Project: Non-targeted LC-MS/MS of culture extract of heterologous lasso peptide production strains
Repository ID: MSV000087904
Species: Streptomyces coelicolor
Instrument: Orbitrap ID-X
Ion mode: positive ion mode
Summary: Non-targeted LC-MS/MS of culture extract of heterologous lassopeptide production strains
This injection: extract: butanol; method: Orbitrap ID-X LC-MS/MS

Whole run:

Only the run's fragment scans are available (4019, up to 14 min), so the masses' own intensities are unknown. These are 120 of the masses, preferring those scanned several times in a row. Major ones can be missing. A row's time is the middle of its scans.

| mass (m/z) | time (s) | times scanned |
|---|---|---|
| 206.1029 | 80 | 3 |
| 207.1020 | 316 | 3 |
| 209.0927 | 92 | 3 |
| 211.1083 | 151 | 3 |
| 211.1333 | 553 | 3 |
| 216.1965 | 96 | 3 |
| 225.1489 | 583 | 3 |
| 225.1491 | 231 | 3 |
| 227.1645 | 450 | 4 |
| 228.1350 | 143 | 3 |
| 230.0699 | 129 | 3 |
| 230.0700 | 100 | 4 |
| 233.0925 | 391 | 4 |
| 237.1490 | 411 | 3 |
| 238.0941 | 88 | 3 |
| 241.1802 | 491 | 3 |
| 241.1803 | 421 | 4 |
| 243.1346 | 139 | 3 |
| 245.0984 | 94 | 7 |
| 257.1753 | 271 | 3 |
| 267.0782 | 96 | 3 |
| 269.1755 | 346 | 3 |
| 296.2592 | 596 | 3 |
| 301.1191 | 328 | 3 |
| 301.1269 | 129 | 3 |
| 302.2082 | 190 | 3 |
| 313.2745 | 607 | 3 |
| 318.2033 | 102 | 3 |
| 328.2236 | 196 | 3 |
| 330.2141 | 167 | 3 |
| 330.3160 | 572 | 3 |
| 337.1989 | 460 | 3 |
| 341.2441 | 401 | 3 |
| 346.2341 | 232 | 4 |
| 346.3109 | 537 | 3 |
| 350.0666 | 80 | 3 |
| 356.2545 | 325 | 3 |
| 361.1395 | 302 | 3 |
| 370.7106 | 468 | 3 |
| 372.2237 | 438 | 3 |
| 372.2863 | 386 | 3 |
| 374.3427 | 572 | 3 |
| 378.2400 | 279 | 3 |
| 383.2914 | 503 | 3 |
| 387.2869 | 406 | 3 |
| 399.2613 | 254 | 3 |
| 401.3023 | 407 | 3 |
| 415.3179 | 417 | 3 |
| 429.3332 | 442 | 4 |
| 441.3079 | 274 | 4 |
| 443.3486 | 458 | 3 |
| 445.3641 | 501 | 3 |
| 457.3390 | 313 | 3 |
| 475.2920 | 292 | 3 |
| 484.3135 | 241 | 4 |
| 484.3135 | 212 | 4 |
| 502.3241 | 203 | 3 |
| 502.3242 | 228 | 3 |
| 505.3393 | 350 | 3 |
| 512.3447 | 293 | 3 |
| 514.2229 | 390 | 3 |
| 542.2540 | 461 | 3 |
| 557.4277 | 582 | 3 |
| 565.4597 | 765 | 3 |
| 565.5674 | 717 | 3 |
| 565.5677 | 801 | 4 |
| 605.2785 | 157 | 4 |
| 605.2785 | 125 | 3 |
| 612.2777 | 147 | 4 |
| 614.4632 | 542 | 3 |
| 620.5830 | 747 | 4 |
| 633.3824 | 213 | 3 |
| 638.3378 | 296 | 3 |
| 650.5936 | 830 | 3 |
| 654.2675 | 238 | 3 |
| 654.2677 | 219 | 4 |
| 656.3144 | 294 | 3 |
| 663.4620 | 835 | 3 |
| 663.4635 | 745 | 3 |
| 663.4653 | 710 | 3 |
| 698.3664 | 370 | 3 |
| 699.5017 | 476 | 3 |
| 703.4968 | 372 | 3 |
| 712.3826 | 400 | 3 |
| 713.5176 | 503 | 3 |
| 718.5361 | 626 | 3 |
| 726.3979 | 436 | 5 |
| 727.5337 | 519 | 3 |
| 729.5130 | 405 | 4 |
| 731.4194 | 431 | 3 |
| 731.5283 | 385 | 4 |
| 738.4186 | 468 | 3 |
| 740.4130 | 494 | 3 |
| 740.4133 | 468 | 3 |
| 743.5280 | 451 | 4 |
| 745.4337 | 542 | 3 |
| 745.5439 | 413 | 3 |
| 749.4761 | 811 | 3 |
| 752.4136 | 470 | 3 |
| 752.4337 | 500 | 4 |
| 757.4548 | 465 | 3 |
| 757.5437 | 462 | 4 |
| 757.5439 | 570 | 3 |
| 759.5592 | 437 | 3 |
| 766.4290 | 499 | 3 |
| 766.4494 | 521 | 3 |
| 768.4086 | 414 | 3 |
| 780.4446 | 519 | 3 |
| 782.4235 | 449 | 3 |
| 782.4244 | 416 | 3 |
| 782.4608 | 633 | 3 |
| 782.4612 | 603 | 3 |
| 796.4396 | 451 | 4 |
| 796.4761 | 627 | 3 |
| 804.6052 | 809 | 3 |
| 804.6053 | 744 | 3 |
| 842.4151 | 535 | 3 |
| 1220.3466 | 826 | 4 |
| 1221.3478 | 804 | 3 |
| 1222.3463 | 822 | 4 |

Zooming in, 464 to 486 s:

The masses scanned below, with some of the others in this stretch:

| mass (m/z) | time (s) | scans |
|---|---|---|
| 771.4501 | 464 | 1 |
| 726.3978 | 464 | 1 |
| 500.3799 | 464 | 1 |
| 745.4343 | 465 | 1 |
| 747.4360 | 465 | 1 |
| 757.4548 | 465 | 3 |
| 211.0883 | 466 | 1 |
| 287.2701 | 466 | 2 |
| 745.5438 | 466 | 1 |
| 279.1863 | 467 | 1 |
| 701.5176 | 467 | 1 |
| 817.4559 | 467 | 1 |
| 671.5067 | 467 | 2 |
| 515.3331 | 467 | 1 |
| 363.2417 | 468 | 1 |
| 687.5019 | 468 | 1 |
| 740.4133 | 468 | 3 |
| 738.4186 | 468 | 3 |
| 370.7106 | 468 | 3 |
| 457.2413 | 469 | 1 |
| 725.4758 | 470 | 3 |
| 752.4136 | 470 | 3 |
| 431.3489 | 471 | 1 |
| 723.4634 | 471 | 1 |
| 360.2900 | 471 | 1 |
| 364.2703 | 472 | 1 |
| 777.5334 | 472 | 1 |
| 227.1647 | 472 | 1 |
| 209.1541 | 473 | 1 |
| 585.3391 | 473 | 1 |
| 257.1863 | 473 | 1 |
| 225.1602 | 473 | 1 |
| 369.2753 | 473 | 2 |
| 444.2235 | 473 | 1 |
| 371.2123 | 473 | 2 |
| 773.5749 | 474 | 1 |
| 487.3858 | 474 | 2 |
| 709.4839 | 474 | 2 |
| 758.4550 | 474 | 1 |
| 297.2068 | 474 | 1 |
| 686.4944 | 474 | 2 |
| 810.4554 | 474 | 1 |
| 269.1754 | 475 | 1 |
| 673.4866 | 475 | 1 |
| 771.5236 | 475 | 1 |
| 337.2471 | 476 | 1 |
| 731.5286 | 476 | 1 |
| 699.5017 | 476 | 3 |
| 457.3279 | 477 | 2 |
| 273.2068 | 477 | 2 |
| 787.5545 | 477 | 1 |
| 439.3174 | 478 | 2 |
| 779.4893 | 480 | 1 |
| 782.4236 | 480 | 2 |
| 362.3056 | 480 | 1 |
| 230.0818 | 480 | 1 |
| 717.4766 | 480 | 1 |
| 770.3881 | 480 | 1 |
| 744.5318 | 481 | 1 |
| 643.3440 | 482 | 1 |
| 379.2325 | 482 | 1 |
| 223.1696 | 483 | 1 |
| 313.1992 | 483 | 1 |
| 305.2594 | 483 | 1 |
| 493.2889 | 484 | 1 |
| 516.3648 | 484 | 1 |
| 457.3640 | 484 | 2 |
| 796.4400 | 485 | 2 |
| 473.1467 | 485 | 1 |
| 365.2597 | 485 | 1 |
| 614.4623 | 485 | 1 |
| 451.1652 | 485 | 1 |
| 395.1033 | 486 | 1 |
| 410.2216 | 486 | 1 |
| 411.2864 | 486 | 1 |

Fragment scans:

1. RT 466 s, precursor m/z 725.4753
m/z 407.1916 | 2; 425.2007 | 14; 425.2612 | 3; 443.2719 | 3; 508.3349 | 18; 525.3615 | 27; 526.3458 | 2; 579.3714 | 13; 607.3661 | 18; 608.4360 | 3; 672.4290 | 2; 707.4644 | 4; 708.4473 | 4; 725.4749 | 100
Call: Level 4: C35H62ClFN10O3 | [M+H]+.
Peak formulas, by exact mass:
  407.1916 = C22H29ClFN2O2+
  425.2007 = C22H31ClFN2O3+
  607.3661 = C30H49ClFN8O2+
  608.4360 = C33H58ClFN6O+•
  672.4290 = C35H56ClFN9O+
  707.4644 = C35H61ClFN10O2+
  708.4473 = C35H60ClFN9O3+
  725.4749 = C35H63ClFN10O3+ precursor

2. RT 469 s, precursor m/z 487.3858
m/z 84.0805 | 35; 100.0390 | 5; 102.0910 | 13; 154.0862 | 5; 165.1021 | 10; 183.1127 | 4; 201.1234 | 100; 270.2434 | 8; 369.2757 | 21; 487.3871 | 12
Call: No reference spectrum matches. Tentative formulas, best first: C25H51N4O5+, score 0.67. If right, neutral C25H50N4O5, [M+H]+. If C25H51N4O5+: fragments: 369.2757 C20H37N2O4+, 270.2434 C16H32NO2+, 201.1234 C9H17N2O3+, 183.1127 C9H15N2O2+, 165.1021 C9H13N2O+, 154.0862 C8H12NO2+, 102.0910 C5H12NO+, 100.0390 C4H6NO2+, 84.0805 C5H10N+.

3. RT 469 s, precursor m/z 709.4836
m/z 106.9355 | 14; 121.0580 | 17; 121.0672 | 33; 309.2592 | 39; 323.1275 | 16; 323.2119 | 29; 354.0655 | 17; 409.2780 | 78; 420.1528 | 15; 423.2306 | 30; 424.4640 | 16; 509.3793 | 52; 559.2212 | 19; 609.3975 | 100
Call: C34H66N6NaO8+; most likely C34H66N6O8 as [M+Na]+. No structure assigned. Another ion of the same compound would help confirm this. Confidence 0.91.
Peak formulas, by exact mass:
  309.2592 = C23H33+
  323.2119 = C21H27N2O+

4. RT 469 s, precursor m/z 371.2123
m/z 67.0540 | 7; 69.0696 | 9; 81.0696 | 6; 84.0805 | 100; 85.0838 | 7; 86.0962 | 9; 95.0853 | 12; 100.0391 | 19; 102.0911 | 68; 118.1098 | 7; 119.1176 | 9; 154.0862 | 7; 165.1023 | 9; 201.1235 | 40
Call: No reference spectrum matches. Tentative formulas, best first: C17H31N4O3S+, score 0.14. By mass alone: 165.1023 C9H13N2O+, 154.0862 C8H12NO2+, 119.1176 C5H15N2O+, 100.0391 C4H6NO2+, 95.0853 C7H11+, 86.0962 C5H12N+, 84.0805 C5H10N+, 81.0696 C6H9+, 69.0696 C5H9+, 67.0540 C5H7+. Often a marker: 84.0805 (lysine or pipecolate immonium); isomers are possible.

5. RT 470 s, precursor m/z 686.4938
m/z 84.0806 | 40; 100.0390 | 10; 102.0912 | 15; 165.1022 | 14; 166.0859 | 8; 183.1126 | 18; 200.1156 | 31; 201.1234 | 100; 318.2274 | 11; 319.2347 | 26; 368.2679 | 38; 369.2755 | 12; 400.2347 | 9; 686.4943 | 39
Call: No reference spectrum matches. Tentative formulas, best first: C34H69N3NaO9+, score 0.48. By mass alone: 165.1022 C9H13N2O+, 102.0912 C5H12NO+, 100.0390 C4H6NO2+, 84.0806 C5H10N+. Often a marker: 84.0806 (lysine or pipecolate immonium); isomers are possible.

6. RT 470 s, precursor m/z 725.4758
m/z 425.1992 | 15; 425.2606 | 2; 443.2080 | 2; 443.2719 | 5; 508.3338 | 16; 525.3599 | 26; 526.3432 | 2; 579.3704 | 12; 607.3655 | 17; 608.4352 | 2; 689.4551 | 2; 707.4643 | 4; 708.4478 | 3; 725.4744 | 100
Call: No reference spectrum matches. Formula: undetermined. Losses from the precursor: NH3 to 708.4478, H2O to 707.4643.

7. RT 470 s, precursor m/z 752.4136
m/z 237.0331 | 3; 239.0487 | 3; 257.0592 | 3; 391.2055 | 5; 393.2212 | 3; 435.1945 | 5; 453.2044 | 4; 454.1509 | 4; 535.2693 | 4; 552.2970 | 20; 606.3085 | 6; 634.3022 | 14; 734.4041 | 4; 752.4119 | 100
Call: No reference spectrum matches. Formula: undetermined. Losses from the precursor: H2O to 734.4041.

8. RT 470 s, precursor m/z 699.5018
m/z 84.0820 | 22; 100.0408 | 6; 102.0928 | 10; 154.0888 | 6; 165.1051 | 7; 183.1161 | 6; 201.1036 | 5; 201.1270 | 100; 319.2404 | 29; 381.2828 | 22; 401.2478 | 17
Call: C35H67N6O8+; most likely C35H66N6O8 as [M+H]+. No structure assigned. Confidence 0.90. Likely class: Fatty Acyls.
Possible structures for C35H66N6O8 [M+H]+ (probability):
  CCCCCCCCC=CCC(=O)N(O)CCCCCNC(=O)CCC(=O)N(O)CCCCCNC(=O)CCC(=O)N(O)CCCCCN, p=0.14
  something else, p=0.86
Peak formulas, by exact mass:
  183.1161 = C14H15+
  201.1270 = C14H17O+
  381.2828 = C15H37N6O5+

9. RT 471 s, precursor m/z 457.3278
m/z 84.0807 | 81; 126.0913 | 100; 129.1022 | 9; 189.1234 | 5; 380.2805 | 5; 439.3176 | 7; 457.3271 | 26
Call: C24H45N2O6+; most likely C24H44N2O6 as [M+H]+. No structure assigned. Confidence 0.98. Likely class: Carboxylic acids and derivatives.
Possible structures for C24H44N2O6 [M+H]+ (probability):
  CC(=O)NCCCCC(NC(=O)CCCCCCCCCCCCCCC(=O)O)C(=O)O (in silico), p=0.06
  CC(=O)NC(CCCCNC(=O)CCCCCCCCCCCCCCC(=O)O)C(=O)O (in silico), p=0.06
  something else, p=0.88
Peak formulas, by exact mass:
  84.0807 = C5H10N+
  126.0913 = C7H12NO+
  129.1022 = C6H13N2O+
  189.1234 = C8H17N2O3+
  380.2805 = C22H38NO4+
  439.3176 = C24H43N2O5+
  457.3271 = C24H45N2O6+ precursor

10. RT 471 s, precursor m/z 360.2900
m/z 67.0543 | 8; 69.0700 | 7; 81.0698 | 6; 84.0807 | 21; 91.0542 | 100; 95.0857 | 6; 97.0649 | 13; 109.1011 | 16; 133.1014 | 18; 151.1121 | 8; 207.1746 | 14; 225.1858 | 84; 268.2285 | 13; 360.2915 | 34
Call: Composition C23H38NO2+; not identified further. Confidence 0.99. Likely class: Benzene and substituted derivatives.
Peak formulas, by exact mass:
  67.0543 = C5H7+
  69.0700 = C5H9+
  81.0698 = C6H9+
  84.0807 = C5H10N+
  91.0542 = C7H7+
  95.0857 = C7H11+
  97.0649 = C6H9O+
  109.1011 = C8H13+
  133.1014 = C10H13+
  151.1121 = C10H15O+
  207.1746 = C14H23O+
  225.1858 = C14H25O2+
  360.2915 = C23H38NO2+ precursor

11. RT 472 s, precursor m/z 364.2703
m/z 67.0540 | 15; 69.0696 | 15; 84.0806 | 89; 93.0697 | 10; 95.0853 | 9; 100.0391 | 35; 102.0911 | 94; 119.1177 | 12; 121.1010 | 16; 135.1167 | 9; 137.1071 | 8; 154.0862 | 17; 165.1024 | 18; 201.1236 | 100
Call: Ion formula probably C18H38NO6+. This spectrum alone may not be enough to confirm it. Confidence 0.56.
Peak formulas, by exact mass:
  67.0540 = C5H7+
  69.0696 = C5H9+
  93.0697 = C7H9+
  95.0853 = C7H11+
  121.1010 = C9H13+
  135.1167 = C10H15+
  154.0862 = C8H12NO2+

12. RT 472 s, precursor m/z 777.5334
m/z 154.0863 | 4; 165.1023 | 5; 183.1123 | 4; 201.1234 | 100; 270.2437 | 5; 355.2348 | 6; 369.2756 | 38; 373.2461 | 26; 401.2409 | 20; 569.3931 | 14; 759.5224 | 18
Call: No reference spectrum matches. Formula: undetermined. Losses from the precursor: H2O to 759.5224. By mass alone: 165.1023 C9H13N2O+.

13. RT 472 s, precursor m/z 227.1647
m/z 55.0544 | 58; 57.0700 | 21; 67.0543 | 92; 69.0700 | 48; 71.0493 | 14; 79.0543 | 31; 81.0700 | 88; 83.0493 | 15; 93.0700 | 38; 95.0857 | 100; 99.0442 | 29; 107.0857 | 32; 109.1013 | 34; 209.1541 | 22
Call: C13H23O3+; most likely C13H22O3 as [M+H]+. No structure assigned. Confidence 0.86.
Peak formulas, by exact mass:
  55.0544 = C4H7+
  57.0700 = C4H9+
  67.0543 = C5H7+
  69.0700 = C5H9+
  71.0493 = C4H7O+
  79.0543 = C6H7+
  81.0700 = C6H9+
  83.0493 = C5H7O+
  93.0700 = C7H9+
  95.0857 = C7H11+
  99.0442 = C5H7O2+
  107.0857 = C8H11+
  109.1013 = C8H13+
  209.1541 = C13H21O2+

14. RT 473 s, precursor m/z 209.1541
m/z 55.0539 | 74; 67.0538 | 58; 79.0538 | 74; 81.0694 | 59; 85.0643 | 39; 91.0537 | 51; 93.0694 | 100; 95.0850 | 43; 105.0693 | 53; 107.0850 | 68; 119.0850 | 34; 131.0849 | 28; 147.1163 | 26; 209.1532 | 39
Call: Composition C13H21O2+; not identified further. Confidence 1.00.
Peak formulas, by exact mass:
  55.0539 = C4H7+
  67.0538 = C5H7+
  79.0538 = C6H7+
  81.0694 = C6H9+
  85.0643 = C5H9O+
  91.0537 = C7H7+
  93.0694 = C7H9+
  95.0850 = C7H11+
  105.0693 = C8H9+
  107.0850 = C8H11+
  119.0850 = C9H11+
  131.0849 = C10H11+
  147.1163 = C11H15+
  209.1532 = C13H21O2+ precursor

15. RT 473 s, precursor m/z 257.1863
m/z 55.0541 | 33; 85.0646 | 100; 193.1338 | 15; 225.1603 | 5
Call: C13H25N2O3+; most likely C13H24N2O3 as [M+H]+. No structure assigned. Confidence 0.84.
Peak formulas, by exact mass:
  55.0541 = C4H7+
  85.0646 = C5H9O+
  193.1338 = C11H17N2O+
  225.1603 = C12H21N2O2+

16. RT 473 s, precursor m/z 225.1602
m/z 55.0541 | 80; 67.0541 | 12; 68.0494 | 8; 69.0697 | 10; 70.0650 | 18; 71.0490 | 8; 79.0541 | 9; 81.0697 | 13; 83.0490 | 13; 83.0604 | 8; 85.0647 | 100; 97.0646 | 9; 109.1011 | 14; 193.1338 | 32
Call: Ion formula probably C12H21N2O2+. Confidence 0.84.
Peak formulas, by exact mass:
  55.0541 = C4H7+
  67.0541 = C5H7+
  68.0494 = C4H6N+
  69.0697 = C5H9+
  70.0650 = C4H8N+
  71.0490 = C4H7O+
  79.0541 = C6H7+
  81.0697 = C6H9+
  83.0490 = C5H7O+
  83.0604 = C4H7N2+
  85.0647 = C5H9O+
  97.0646 = C6H9O+
  109.1011 = C8H13+
  193.1338 = C11H17N2O+

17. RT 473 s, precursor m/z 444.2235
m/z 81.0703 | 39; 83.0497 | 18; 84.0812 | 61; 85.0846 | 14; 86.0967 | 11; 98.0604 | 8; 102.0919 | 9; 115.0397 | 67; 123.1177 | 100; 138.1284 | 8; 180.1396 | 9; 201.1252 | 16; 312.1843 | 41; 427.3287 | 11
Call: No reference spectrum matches. Formula: undetermined. By mass alone: 138.1284 C9H16N+, 115.0397 C5H7O3+, 102.0919 C5H12NO+, 98.0604 C5H8NO+, 86.0967 C5H12N+, 84.0812 C5H10N+, 83.0497 C5H7O+, 81.0703 C6H9+. Often a marker: 84.0812 (lysine or pipecolate immonium); isomers are possible.

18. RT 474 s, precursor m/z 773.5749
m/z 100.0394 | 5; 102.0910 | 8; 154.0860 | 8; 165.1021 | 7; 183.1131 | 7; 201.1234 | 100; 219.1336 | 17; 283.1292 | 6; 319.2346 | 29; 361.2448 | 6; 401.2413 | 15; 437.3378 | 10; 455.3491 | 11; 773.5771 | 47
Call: C39H77N6O9+; most likely C39H76N6O9 as [M+H]+. No structure assigned. Confidence 0.87.
Possible structures for C39H76N6O9 [M+H]+ (probability):
  NCCCCCN(O)C(=O)CCC(=O)NCCCCCN(O)C(=O)CCC(=O)NCCCCCN(O)C(=O)CCCCCCCCCCCCCCCO (in silico), p=0.16
  something else, p=0.84
Peak formulas, by exact mass:
  100.0394 = C4H6NO2+
  102.0910 = C5H12NO+
  154.0860 = C8H12NO2+
  165.1021 = C9H13N2O+
  183.1131 = C9H15N2O2+
  201.1234 = C9H17N2O3+
  219.1336 = C9H19N2O4+
  319.2346 = C14H31N4O4+
  361.2448 = C16H33N4O5+
  437.3378 = C25H45N2O4+
  455.3491 = C25H47N2O5+
  773.5771 = C39H77N6O9+ precursor

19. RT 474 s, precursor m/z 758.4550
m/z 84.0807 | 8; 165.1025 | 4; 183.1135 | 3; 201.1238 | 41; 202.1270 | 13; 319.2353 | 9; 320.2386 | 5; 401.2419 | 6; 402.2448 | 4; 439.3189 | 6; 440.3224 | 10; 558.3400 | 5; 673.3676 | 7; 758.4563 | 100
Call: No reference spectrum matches. Formula: undetermined. By mass alone: 165.1025 C9H13N2O+, 84.0807 C5H10N+. Often a marker: 84.0807 (lysine or pipecolate immonium); isomers are possible.

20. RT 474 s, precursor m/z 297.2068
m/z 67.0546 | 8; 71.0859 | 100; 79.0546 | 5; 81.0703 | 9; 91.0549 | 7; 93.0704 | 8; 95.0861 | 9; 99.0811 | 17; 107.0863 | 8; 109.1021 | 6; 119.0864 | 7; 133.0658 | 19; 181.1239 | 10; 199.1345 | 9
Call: Composition C17H29O4+; not identified further. Confidence 0.99.
Peak formulas, by exact mass:
  67.0546 = C5H7+
  71.0859 = C5H11+
  79.0546 = C6H7+
  81.0703 = C6H9+
  91.0549 = C7H7+
  93.0704 = C7H9+
  95.0861 = C7H11+
  99.0811 = C6H11O+
  107.0863 = C8H11+
  109.1021 = C8H13+
  119.0864 = C9H11+
  133.0658 = C9H9O+

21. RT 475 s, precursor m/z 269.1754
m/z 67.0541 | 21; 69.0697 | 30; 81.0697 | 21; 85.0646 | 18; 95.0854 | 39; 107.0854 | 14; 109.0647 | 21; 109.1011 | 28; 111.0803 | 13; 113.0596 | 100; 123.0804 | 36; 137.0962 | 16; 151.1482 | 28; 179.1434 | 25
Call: C15H25O4+; most likely C15H24O4 as [M+H]+. No structure assigned. Confidence 0.91.
Peak formulas, by exact mass:
  67.0541 = C5H7+
  69.0697 = C5H9+
  81.0697 = C6H9+
  85.0646 = C5H9O+
  95.0854 = C7H11+
  107.0854 = C8H11+
  109.0647 = C7H9O+
  109.1011 = C8H13+
  111.0803 = C7H11O+
  113.0596 = C6H9O2+
  123.0804 = C8H11O+
  137.0962 = C9H13O+
  151.1482 = C11H19+
  179.1434 = C12H19O+

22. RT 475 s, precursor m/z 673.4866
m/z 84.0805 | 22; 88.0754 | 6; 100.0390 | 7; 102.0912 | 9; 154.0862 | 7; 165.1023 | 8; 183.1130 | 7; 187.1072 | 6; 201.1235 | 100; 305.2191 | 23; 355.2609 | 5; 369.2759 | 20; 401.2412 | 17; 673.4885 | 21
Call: C33H65N6O8+; most likely C33H64N6O8 as [M+H]+. No structure assigned. Confidence 0.89.
Possible structures for C33H64N6O8 [M+H]+ (probability):
  CCCCCCCCCC(=O)N(O)CCCCCNC(=O)CCC(=O)N(O)CCCCCNC(=O)CCC(=O)N(O)CCCCCN (in silico), p=0.10
  CC(C)CCCCCCC(=O)N(O)CCCCCNC(=O)CCC(=O)N(O)CCCCCNC(=O)CCC(=O)N(O)CCCCCN (in silico), p=0.09
  something else, p=0.81
Peak formulas, by exact mass:
  84.0805 = C5H10N+
  88.0754 = C4H10NO+
  100.0390 = C4H6NO2+
  102.0912 = C5H12NO+
  154.0862 = C8H12NO2+
  165.1023 = C9H13N2O+
  183.1130 = C9H15N2O2+
  187.1072 = C8H15N2O3+
  201.1235 = C9H17N2O3+
  305.2191 = C13H29N4O4+
  673.4885 = C33H65N6O8+ precursor

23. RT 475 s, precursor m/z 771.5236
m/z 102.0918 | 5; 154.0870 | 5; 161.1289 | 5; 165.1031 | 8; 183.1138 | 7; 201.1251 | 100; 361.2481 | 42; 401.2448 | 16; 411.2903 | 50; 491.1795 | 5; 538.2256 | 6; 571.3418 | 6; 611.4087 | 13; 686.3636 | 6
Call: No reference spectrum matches. Formula: undetermined. By mass alone: 154.0870 C8H12NO2+, 102.0918 C5H12NO+.

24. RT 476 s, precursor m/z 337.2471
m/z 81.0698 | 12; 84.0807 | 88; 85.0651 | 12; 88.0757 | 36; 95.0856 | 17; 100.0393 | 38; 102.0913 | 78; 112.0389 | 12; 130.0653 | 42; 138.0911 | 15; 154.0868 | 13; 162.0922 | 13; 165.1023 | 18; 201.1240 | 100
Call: Tentatively Ornithine-C12:0, CCCCCCCCCCCC(=O)NC(CCCN)C(=O)O or a related isomer (C17H34N2O3, [M+Na]+). Another ion of the same compound would help confirm this. Confidence 0.64.
Peak formulas, by exact mass:
  81.0698 = C6H9+
  84.0807 = C5H10N+
  85.0651 = C5H9O+
  88.0757 = C4H10NO+
  95.0856 = C7H11+
  100.0393 = C4H6NO2+
  102.0913 = C5H12NO+
  112.0389 = C5H6NO2+
  130.0653 = C9H8N+
  138.0911 = C8H12NO+
  154.0868 = C8H12NO2+
  162.0922 = C10H12NO+
  165.1023 = C9H13N2O+
  201.1240 = C9H17N2O3+

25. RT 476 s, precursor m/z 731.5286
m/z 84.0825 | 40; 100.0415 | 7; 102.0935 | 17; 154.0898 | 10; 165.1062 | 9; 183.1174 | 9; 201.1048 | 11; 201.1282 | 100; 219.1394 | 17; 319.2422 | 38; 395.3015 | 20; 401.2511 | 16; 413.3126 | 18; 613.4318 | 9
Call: Ion formula probably C36H71N6O9+. Confidence 0.61.
Peak formulas, by exact mass:
  183.1174 = C14H15+
  201.1282 = C14H17O+
  319.2422 = C24H31+
  413.3126 = C21H41N4O4+

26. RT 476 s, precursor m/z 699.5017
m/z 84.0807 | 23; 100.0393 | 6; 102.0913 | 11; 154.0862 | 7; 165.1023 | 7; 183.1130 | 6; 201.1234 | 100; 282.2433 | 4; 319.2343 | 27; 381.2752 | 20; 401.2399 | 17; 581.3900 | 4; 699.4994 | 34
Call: C35H67N6O8+; most likely C35H66N6O8 as [M+H]+. No structure assigned. Confidence 0.92.
Possible structures for C35H66N6O8 [M+H]+ (probability):
  CCCCCCCCC=CCC(=O)N(O)CCCCCNC(=O)CCC(=O)N(O)CCCCCNC(=O)CCC(=O)N(O)CCCCCN, p=0.14
  something else, p=0.86
Peak formulas, by exact mass:
  84.0807 = C5H10N+
  100.0393 = C4H6NO2+
  102.0913 = C5H12NO+
  154.0862 = C8H12NO2+
  165.1023 = C9H13N2O+
  183.1130 = C9H15N2O2+
  201.1234 = C9H17N2O3+
  282.2433 = C17H32NO2+
  319.2343 = C14H31N4O4+
  401.2399 = C18H33N4O6+
  581.3900 = C30H53N4O7+
  699.4994 = C35H67N6O8+ precursor

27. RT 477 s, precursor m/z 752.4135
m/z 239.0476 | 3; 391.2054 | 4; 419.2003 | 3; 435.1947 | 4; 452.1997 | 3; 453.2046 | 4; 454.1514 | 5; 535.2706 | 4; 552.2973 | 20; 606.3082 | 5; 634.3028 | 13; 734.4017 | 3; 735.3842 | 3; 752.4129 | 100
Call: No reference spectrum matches. Formula: undetermined. Losses from the precursor: NH3 to 735.3842, H2O to 734.4017.

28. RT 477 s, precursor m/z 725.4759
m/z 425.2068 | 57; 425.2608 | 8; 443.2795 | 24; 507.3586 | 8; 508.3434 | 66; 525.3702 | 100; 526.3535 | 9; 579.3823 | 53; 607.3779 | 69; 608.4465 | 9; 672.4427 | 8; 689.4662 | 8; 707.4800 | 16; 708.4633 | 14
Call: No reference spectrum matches. Tentative formulas, best first: C42H65N2O8+, score 0.08.

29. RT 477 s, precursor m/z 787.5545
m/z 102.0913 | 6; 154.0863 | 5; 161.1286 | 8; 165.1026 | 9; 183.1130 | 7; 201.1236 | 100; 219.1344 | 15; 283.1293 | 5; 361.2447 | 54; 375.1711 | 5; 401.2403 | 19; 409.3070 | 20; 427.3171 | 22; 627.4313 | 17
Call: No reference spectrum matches. Formula: undetermined. By mass alone: 165.1026 C9H13N2O+, 161.1286 C7H17N2O2+, 154.0863 C8H12NO2+, 102.0913 C5H12NO+.

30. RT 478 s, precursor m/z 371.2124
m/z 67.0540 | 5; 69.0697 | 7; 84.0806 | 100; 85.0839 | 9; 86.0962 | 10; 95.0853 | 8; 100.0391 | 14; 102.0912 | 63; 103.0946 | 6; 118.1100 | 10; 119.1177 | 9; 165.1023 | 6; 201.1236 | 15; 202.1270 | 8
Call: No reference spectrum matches. Formula: undetermined. By mass alone: 165.1023 C9H13N2O+, 119.1177 C5H15N2O+, 102.0912 C5H12NO+, 100.0391 C4H6NO2+, 95.0853 C7H11+, 86.0962 C5H12N+, 84.0806 C5H10N+, 69.0697 C5H9+, 67.0540 C5H7+. Often a marker: 84.0806 (lysine or pipecolate immonium); isomers are possible.

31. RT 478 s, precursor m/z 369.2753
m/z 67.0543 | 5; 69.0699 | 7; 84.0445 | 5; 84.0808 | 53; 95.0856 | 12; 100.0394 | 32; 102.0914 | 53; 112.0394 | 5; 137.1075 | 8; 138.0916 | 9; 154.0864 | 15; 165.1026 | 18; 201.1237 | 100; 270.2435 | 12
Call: C20H37N2O4+; most likely C20H36N2O4 as [M+H]+. No structure assigned. Confidence 0.85.
Peak formulas, by exact mass:
  67.0543 = C5H7+
  69.0699 = C5H9+
  84.0445 = C4H6NO+
  84.0808 = C5H10N+
  95.0856 = C7H11+
  100.0394 = C4H6NO2+
  102.0914 = C5H12NO+
  112.0394 = C5H6NO2+
  137.1075 = C8H13N2+
  138.0916 = C8H12NO+
  154.0864 = C8H12NO2+
  165.1026 = C9H13N2O+
  201.1237 = C9H17N2O3+
  270.2435 = C16H32NO2+

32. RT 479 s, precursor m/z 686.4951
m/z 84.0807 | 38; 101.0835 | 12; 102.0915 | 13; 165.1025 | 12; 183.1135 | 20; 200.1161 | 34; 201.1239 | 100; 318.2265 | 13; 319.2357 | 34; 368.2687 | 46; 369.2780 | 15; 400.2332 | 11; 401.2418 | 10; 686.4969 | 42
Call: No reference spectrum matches. Formula: undetermined. By mass alone: 165.1025 C9H13N2O+, 102.0915 C5H12NO+, 84.0807 C5H10N+. Often a marker: 84.0807 (lysine or pipecolate immonium); isomers are possible.

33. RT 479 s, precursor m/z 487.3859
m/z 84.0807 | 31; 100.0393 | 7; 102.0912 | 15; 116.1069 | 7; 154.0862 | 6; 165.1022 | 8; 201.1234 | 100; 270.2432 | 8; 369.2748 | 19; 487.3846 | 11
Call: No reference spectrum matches. Tentative formulas, best first: C25H51N4O5+, score 0.69. If right, neutral C25H50N4O5, [M+H]+. If C25H51N4O5+: peaks explained: 369.2748 C20H37N2O4+, 270.2432 C16H32NO2+, 201.1234 C9H17N2O3+, 165.1022 C9H13N2O+, 154.0862 C8H12NO2+, 116.1069 C6H14NO+, 102.0912 C5H12NO+, 100.0393 C4H6NO2+, 84.0807 C5H10N+.

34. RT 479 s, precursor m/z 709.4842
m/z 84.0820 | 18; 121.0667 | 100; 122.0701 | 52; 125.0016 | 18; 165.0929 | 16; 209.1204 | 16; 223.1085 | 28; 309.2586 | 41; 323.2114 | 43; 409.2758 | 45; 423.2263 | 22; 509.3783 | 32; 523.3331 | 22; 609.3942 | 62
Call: Ion formula probably C34H66N6NaO8+. Another ion of the same compound would help confirm this. Confidence 0.59.
Peak formulas, by exact mass:
  209.1204 = C15H15N+•
  309.2586 = C23H33+
  323.2114 = C21H27N2O+
  409.2758 = C16H37N6O6+
  523.3331 = C24H46N5NaO6+•
  609.3942 = C28H54N6NaO7+

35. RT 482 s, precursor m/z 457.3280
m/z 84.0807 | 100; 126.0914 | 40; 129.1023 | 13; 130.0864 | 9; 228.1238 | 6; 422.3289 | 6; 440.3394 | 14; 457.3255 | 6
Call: C24H45N2O6+; most likely C24H44N2O6 as [M+H]+. No structure assigned. Confidence 0.97. Likely class: Carboxylic acids and derivatives.
Possible structures for C24H44N2O6 [M+H]+ (probability):
  CC(=O)NCCCCC(NC(=O)CCCCCCCCCCCCCCC(=O)O)C(=O)O (in silico), p=0.06
  CC(=O)NC(CCCCNC(=O)CCCCCCCCCCCCCCC(=O)O)C(=O)O (in silico), p=0.06
  something else, p=0.88
Peak formulas, by exact mass:
  84.0807 = C5H10N+
  126.0914 = C7H12NO+
  129.1023 = C6H13N2O+
  130.0864 = C6H12NO2+
  228.1238 = C11H18NO4+
  457.3255 = C24H45N2O6+ precursor

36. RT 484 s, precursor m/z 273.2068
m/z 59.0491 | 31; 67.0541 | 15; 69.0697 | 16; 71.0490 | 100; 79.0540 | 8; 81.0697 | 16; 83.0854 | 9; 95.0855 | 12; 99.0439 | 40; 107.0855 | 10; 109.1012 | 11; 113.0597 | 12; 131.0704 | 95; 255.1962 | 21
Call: C15H29O4+; most likely C15H28O4 as [M+H]+. No structure assigned. Confidence 0.72.
Peak formulas, by exact mass:
  59.0491 = C3H7O+
  67.0541 = C5H7+
  69.0697 = C5H9+
  71.0490 = C4H7O+
  79.0540 = C6H7+
  81.0697 = C6H9+
  83.0854 = C6H11+
  95.0855 = C7H11+
  99.0439 = C5H7O2+
  107.0855 = C8H11+
  109.1012 = C8H13+
  113.0597 = C6H9O2+
  131.0704 = C6H11O3+
  255.1962 = C15H27O3+

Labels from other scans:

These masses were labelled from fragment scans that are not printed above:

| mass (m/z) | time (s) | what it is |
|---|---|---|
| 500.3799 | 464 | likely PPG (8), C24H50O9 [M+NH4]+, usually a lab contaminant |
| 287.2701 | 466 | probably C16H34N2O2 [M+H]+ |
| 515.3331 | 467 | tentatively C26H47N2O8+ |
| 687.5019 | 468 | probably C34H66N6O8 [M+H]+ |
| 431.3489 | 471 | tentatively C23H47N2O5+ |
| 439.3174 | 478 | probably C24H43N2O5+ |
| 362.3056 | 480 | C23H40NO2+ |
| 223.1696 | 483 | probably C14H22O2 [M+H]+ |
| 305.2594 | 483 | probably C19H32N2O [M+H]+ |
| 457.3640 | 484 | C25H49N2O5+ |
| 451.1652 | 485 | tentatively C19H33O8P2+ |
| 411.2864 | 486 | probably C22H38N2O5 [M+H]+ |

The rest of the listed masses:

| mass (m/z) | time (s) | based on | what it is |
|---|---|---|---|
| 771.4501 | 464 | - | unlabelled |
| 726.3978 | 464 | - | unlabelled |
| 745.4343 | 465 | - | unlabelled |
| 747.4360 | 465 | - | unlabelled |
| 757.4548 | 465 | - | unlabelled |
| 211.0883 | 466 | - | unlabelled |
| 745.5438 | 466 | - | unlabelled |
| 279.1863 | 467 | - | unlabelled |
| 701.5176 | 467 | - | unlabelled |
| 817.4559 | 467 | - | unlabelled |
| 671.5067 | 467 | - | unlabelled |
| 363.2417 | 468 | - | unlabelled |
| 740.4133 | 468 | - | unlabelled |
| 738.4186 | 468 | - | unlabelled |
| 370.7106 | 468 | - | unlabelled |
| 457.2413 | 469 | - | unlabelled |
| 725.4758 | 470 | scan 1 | probably C35H62ClFN10O3 [M+H]+ |
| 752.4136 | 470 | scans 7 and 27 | unlabelled |
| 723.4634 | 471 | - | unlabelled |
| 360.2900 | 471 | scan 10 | C23H38NO2+ |
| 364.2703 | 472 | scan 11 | tentatively C18H38NO6+ |
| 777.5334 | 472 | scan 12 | unlabelled |
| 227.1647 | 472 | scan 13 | probably C13H22O3 [M+H]+ |
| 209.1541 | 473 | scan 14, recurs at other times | C13H21O2+ (perhaps background, or a peak's tail) |
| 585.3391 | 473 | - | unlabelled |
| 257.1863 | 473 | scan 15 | probably C13H24N2O3 [M+H]+ |
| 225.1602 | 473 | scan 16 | tentatively C12H21N2O2+ |
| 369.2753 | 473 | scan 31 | probably C20H36N2O4 [M+H]+ |
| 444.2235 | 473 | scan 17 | unlabelled |
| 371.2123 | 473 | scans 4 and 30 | unlabelled |
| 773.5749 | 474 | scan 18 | probably C39H76N6O9 [M+H]+ |
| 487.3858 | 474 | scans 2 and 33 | unlabelled |
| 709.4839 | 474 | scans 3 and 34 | probably C34H66N6O8 [M+Na]+ |
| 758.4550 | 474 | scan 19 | unlabelled |
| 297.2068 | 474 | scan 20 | C17H29O4+ |
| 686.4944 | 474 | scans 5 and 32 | unlabelled |
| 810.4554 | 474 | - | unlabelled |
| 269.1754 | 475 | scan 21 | probably C15H24O4 [M+H]+ |
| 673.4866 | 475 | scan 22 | probably C33H64N6O8 [M+H]+ |
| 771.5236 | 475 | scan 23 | unlabelled |
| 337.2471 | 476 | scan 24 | tentatively Ornithine-C12:0 or an isomer, C17H34N2O3 [M+Na]+ |
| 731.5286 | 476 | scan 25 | tentatively C36H71N6O9+ |
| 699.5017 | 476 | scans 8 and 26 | probably C35H66N6O8 [M+H]+ |
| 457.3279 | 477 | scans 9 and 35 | probably C24H44N2O6 [M+H]+ |
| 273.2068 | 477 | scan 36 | probably C15H28O4 [M+H]+ |
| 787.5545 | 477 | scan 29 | unlabelled |
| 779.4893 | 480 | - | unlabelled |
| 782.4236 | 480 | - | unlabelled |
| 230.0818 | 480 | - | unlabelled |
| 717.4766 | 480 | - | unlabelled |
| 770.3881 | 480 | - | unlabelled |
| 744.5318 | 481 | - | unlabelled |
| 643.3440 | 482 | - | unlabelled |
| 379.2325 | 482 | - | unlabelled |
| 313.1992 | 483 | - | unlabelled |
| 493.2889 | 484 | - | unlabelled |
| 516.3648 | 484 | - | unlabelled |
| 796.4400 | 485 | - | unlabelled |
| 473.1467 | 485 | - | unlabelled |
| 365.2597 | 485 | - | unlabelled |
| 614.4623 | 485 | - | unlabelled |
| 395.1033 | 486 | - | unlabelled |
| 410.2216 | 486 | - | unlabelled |